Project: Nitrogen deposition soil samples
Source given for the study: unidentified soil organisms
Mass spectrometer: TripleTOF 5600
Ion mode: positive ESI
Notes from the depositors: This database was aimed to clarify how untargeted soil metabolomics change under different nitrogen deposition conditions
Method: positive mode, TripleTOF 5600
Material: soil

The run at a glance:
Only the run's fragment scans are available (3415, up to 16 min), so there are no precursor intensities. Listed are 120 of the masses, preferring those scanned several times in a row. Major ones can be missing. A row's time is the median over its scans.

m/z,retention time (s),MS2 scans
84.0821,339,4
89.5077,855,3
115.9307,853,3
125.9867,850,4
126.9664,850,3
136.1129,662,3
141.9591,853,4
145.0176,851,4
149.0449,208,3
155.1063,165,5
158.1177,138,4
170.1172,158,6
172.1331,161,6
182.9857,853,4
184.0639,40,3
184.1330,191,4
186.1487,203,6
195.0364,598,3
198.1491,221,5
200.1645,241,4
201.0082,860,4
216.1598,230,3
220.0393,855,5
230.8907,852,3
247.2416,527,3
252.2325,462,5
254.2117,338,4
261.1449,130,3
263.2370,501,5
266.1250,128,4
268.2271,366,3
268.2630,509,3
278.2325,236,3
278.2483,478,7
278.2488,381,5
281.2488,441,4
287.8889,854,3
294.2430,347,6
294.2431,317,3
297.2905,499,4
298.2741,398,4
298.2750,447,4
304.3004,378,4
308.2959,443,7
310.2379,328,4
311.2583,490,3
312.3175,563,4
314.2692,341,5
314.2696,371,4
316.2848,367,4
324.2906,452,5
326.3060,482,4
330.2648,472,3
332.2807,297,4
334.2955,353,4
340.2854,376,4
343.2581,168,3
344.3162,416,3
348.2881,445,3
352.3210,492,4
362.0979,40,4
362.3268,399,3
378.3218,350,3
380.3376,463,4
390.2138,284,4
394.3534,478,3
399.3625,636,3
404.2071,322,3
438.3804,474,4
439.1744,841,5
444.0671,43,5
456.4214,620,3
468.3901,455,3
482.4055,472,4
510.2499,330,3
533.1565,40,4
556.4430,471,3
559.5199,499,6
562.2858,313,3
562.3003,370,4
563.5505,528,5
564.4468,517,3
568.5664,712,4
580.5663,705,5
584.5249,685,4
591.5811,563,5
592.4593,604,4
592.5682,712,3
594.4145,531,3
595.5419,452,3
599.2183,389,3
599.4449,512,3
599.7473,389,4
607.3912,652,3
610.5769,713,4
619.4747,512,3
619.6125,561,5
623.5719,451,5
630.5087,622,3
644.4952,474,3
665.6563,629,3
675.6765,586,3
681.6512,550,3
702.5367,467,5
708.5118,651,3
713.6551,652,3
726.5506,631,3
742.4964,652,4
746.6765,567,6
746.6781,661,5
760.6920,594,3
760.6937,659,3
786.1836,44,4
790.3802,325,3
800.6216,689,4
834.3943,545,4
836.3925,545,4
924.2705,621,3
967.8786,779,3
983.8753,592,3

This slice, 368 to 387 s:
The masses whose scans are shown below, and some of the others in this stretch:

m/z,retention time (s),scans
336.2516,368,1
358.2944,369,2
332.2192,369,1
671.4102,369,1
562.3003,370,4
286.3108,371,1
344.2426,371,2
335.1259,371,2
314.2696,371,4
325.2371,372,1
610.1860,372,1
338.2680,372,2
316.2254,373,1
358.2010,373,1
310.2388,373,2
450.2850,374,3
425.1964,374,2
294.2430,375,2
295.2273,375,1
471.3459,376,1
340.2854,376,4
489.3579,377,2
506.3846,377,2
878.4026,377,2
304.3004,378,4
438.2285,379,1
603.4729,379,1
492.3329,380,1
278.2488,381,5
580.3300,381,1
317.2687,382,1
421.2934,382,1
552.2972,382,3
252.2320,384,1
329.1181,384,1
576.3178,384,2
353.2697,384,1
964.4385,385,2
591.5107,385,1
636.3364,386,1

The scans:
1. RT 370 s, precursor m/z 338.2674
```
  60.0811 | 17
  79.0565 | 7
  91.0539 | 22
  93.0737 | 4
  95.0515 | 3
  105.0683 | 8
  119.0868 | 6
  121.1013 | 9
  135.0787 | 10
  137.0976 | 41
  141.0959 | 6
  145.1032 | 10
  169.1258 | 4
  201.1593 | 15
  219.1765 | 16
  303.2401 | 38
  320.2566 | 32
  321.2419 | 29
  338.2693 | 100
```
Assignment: The ion is C20H36NO3+. A better scan would help confirm this.
Peaks: m/z 338.2693 C20H36NO3+ (precursor); m/z 321.2419 C20H33O3+ (loss of NH3); m/z 320.2566 C20H34NO2+ (loss of H2O); m/z 219.1765 C15H23O+; m/z 137.0976 C9H13O+; m/z 121.1013 C9H13+; m/z 119.0868 C9H11+; m/z 91.0539 C7H7+; m/z 60.0811 C3H10N+

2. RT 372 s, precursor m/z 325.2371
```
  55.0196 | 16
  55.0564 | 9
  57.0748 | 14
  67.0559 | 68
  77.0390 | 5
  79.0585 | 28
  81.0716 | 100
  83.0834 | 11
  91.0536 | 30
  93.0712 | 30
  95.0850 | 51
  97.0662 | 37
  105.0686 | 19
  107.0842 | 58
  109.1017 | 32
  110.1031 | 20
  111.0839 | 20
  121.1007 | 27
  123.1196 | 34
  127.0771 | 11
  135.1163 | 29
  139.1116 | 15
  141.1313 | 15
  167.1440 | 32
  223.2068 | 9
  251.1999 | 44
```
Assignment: Ion formula probably C19H33O4+.
Peaks: m/z 251.1999 C16H27O2+ (loss of C3H6O2); m/z 223.2068 C15H27O+; m/z 167.1440 C11H19O+; m/z 139.1116 C9H15O+; m/z 135.1163 C10H15+; m/z 127.0771 C7H11O2+; m/z 121.1007 C9H13+; m/z 109.1017 C8H13+; m/z 97.0662 C6H9O+; m/z 95.0850 C7H11+; m/z 93.0712 C7H9+; m/z 91.0536 C7H7+; m/z 81.0716 C6H9+; m/z 77.0390 C6H5+; m/z 67.0559 C5H7+
Structure candidates for C19H32O4 [M+H]+, most likely first: 1-Acetoxy-2-hydroxy-16-heptadecyn-4-one, C#CCCCCCCCCCCCC(=O)CC(O)COC(C)=O: 7%; other: 93%

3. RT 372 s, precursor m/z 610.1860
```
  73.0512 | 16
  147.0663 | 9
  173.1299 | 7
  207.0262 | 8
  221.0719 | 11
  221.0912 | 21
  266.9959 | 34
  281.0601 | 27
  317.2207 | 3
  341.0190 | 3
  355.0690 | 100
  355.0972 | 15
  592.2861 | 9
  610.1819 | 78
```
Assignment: Likely siloxane background ion. A better scan would help confirm this.

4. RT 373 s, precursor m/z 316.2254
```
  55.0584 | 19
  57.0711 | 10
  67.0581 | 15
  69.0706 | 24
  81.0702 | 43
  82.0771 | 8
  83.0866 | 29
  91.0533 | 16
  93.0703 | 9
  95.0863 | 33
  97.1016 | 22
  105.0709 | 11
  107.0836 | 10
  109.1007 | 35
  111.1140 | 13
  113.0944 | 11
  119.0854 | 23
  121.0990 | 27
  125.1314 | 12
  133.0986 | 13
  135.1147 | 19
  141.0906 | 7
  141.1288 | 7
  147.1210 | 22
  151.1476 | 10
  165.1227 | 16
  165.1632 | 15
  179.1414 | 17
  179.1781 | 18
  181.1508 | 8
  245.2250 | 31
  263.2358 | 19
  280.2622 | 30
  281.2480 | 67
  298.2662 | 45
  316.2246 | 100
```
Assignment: The ion is C18H31NNaO2+. Another ion of the same compound would help confirm this.
Peaks: m/z 316.2246 C18H31NNaO2+ (precursor); m/z 263.2358 C18H31O+ (loss of NNaO); m/z 179.1414 C10H20NaO+; m/z 141.1288 C9H17O+; m/z 141.0906 C8H13O2+; m/z 125.1314 C9H17+; m/z 119.0854 C9H11+; m/z 109.1007 C8H13+; m/z 105.0709 C8H9+; m/z 97.1016 C7H13+; m/z 95.0863 C7H11+; m/z 93.0703 C7H9+; m/z 83.0866 C6H11+; m/z 81.0702 C6H9+; m/z 69.0706 C5H9+; m/z 57.0711 C4H9+

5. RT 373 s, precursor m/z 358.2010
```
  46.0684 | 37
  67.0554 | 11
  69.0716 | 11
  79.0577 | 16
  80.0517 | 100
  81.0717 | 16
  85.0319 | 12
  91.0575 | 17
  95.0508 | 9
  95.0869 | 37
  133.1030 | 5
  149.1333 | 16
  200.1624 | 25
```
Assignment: Ion formula probably C21H28NO4+. A better scan would help confirm this. Much of the strong signal is not assigned to this ion.

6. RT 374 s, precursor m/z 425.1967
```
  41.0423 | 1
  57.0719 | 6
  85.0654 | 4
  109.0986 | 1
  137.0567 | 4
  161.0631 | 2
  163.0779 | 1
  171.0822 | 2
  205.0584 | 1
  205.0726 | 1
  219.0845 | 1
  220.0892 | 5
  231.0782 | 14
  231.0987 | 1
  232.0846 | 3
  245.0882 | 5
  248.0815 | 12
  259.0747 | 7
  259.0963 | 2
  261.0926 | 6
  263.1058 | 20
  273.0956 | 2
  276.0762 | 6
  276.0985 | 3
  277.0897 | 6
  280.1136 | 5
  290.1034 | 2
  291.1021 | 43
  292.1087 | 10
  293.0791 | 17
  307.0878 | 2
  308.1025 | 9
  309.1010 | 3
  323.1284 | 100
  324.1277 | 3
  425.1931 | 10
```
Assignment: C25H29O6+; most likely C25H28O6 as [M+H]+. No structure assigned.
Peaks: m/z 425.1931 C25H29O6+ (precursor); m/z 323.1284 C20H19O4+; m/z 293.0791 C18H13O4+; m/z 291.1021 C19H15O3+; m/z 263.1058 C18H15O2+; m/z 261.0926 C18H13O2+; m/z 85.0654 C5H9O+

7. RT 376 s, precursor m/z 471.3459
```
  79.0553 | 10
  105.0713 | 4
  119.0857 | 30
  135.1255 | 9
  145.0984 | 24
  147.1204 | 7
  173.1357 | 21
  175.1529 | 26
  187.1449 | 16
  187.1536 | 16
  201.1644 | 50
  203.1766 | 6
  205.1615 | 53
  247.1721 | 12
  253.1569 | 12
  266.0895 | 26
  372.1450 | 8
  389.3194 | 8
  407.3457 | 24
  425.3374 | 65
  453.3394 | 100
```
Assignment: The ion is C30H47O4+.

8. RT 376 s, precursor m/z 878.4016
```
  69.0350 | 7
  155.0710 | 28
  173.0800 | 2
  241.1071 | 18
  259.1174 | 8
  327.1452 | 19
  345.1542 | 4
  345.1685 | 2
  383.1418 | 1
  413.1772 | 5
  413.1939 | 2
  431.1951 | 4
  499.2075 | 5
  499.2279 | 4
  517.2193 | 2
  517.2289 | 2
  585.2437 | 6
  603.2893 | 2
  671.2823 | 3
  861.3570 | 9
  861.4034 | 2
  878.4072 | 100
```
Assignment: C40H64NO20+; most likely C40H60O20 as [M+NH4]+. No structure assigned.
Peaks: m/z 878.4072 C40H64NO20+ (precursor); m/z 671.2823 C28H47O18+; m/z 603.2893 C25H47O16+; m/z 585.2437 C24H41O16+; m/z 517.2289 C24H37O12+; m/z 413.1772 C27H25O4+; m/z 383.1418 C29H19O+; m/z 345.1685 C20H25O5+; m/z 345.1542 C16H25O8+; m/z 327.1452 C16H23O7+; m/z 259.1174 C12H19O6+; m/z 241.1071 C12H17O5+; m/z 173.0800 C8H13O4+; m/z 155.0710 C8H11O3+; m/z 69.0350 C4H5O+
Structure candidates for C40H60O20 [M+NH4]+, most likely first: CC1CC(=O)OC(C)CC(=O)OC(C)CC(=O)OC(C)CC(=O)OC(C)CC(=O)OC(C)CC(=O)OC(C)CC(=O)OC(C)CC(=O)OC(C)CC(=O)OC(C)CC(=O)O1 (in silico): 19%; other: 81%

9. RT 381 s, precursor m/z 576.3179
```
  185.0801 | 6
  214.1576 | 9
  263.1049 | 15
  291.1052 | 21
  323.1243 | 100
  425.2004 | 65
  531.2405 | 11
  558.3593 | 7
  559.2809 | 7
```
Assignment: Ion formula probably C31H46NO9+.
Peaks: m/z 263.1049 C18H15O2+; m/z 185.0801 C9H13O4+

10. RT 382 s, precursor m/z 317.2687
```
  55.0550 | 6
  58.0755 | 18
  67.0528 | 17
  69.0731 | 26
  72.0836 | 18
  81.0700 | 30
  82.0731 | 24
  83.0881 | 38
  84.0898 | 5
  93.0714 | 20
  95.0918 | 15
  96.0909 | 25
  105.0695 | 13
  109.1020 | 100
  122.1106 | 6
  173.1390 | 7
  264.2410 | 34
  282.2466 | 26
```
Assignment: C18H37O4+; most likely C18H36O4 as [M+H]+. No structure assigned.

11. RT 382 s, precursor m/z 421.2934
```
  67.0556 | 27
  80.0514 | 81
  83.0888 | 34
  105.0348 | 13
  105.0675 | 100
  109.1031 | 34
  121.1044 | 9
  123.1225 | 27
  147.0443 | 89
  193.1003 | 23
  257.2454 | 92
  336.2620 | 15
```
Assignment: Ion formula probably C25H41O5+. A better scan would help confirm this.

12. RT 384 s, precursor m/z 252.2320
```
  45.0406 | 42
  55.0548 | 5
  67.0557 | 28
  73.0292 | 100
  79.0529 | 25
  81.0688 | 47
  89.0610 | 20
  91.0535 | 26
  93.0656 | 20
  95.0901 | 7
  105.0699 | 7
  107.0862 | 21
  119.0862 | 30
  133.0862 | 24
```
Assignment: The ion is C16H30NO+. A better scan would help confirm this. Much of the strong signal is not assigned to this ion.

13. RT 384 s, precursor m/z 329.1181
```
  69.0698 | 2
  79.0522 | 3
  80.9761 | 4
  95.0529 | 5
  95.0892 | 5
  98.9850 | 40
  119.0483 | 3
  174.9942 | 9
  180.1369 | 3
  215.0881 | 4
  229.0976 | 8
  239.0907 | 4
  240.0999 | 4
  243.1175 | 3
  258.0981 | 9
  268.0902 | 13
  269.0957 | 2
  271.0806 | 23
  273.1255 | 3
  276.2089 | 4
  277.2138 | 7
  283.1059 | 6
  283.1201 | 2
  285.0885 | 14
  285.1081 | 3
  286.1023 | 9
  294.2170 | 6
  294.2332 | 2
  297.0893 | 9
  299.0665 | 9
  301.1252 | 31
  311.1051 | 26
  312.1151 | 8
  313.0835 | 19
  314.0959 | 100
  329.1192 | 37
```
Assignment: Ion formula probably C22H17O3+.
Peaks: m/z 329.1192 C22H17O3+ (precursor); m/z 311.1051 C22H15O2+ (loss of H2O); m/z 301.1252 C21H17O2+ (loss of CO); m/z 297.0893 C21H13O2+ (loss of CH4O)

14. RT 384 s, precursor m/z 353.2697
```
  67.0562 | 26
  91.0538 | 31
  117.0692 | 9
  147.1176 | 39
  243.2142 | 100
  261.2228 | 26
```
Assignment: Ion formula probably C21H37O4+.

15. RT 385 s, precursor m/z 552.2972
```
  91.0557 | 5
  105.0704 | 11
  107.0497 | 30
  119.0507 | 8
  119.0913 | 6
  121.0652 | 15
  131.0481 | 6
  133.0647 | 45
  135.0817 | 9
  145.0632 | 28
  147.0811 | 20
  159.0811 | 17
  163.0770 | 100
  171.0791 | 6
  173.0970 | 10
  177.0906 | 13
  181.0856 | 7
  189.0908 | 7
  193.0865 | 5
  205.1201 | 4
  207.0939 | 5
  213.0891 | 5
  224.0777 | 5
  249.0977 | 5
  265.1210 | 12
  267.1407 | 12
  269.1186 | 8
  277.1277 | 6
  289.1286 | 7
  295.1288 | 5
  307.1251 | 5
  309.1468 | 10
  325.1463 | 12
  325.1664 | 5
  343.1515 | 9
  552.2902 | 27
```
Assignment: Ion formula probably C32H42NO7+.
Peaks: m/z 325.1664 C17H25O6+; m/z 325.1463 C20H21O4+; m/z 309.1468 C20H21O3+; m/z 289.1286 C13H21O7+; m/z 277.1277 C12H21O7+; m/z 269.1186 C17H17O3+; m/z 267.1407 C18H19O2+; m/z 265.1210 C18H17O2+; m/z 249.0977 C10H17O7+; m/z 224.0777 C7H14NO7+; m/z 193.0865 C11H13O3+; m/z 189.0908 C12H13O2+; m/z 181.0856 C10H13O3+; m/z 177.0906 C11H13O2+; m/z 173.0970 C12H13O+; m/z 163.0770 C10H11O2+; m/z 159.0811 C11H11O+; m/z 147.0811 C10H11O+; m/z 135.0817 C9H11O+; m/z 133.0647 C9H9O+; m/z 131.0481 C9H7O+; m/z 121.0652 C8H9O+; m/z 119.0507 C8H7O+; m/z 107.0497 C7H7O+; m/z 105.0704 C8H9+; m/z 91.0557 C7H7+

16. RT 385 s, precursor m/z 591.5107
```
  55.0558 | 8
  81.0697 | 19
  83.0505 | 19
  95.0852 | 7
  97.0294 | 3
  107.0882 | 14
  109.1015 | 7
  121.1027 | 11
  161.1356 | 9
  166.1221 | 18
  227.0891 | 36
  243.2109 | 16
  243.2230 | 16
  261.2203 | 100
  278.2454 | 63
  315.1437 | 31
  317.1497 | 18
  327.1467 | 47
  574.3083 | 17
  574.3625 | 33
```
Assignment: Ion formula probably C36H67N2O4+. A better scan would help confirm this.

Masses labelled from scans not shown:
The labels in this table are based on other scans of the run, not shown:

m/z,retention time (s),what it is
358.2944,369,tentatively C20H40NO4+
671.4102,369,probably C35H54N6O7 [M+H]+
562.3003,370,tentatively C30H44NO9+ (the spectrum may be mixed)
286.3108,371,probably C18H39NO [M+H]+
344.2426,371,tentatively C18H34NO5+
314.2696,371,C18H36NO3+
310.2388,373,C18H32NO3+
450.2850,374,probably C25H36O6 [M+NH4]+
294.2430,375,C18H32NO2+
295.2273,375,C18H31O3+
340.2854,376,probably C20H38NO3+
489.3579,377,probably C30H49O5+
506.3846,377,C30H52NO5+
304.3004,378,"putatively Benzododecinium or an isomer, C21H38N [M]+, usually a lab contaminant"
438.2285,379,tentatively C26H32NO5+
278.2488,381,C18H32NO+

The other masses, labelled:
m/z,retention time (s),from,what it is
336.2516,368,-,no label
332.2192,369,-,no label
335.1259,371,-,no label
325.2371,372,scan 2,tentatively C19H33O4+
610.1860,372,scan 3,probably a siloxane background ion
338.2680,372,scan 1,probably C20H36NO3+
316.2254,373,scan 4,probably C18H31NNaO2+
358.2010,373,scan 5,tentatively C21H28NO4+ (the spectrum may be mixed)
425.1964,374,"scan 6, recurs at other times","probably C25H28O6 [M+H]+ (perhaps background, or a peak's tail)"
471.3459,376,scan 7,probably C30H47O4+
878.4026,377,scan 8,probably C40H60O20 [M+NH4]+
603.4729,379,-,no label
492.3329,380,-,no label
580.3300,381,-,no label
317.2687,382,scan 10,probably C18H36O4 [M+H]+
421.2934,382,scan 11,tentatively C25H41O5+
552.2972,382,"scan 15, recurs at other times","tentatively C32H42NO7+ (perhaps background, or a peak's tail)"
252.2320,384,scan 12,probably C16H30NO+ (the spectrum may be mixed)
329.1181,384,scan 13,tentatively C22H17O3+
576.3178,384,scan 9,tentatively C31H46NO9+
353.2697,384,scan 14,tentatively C21H37O4+
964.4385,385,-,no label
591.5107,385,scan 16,tentatively C36H67N2O4+
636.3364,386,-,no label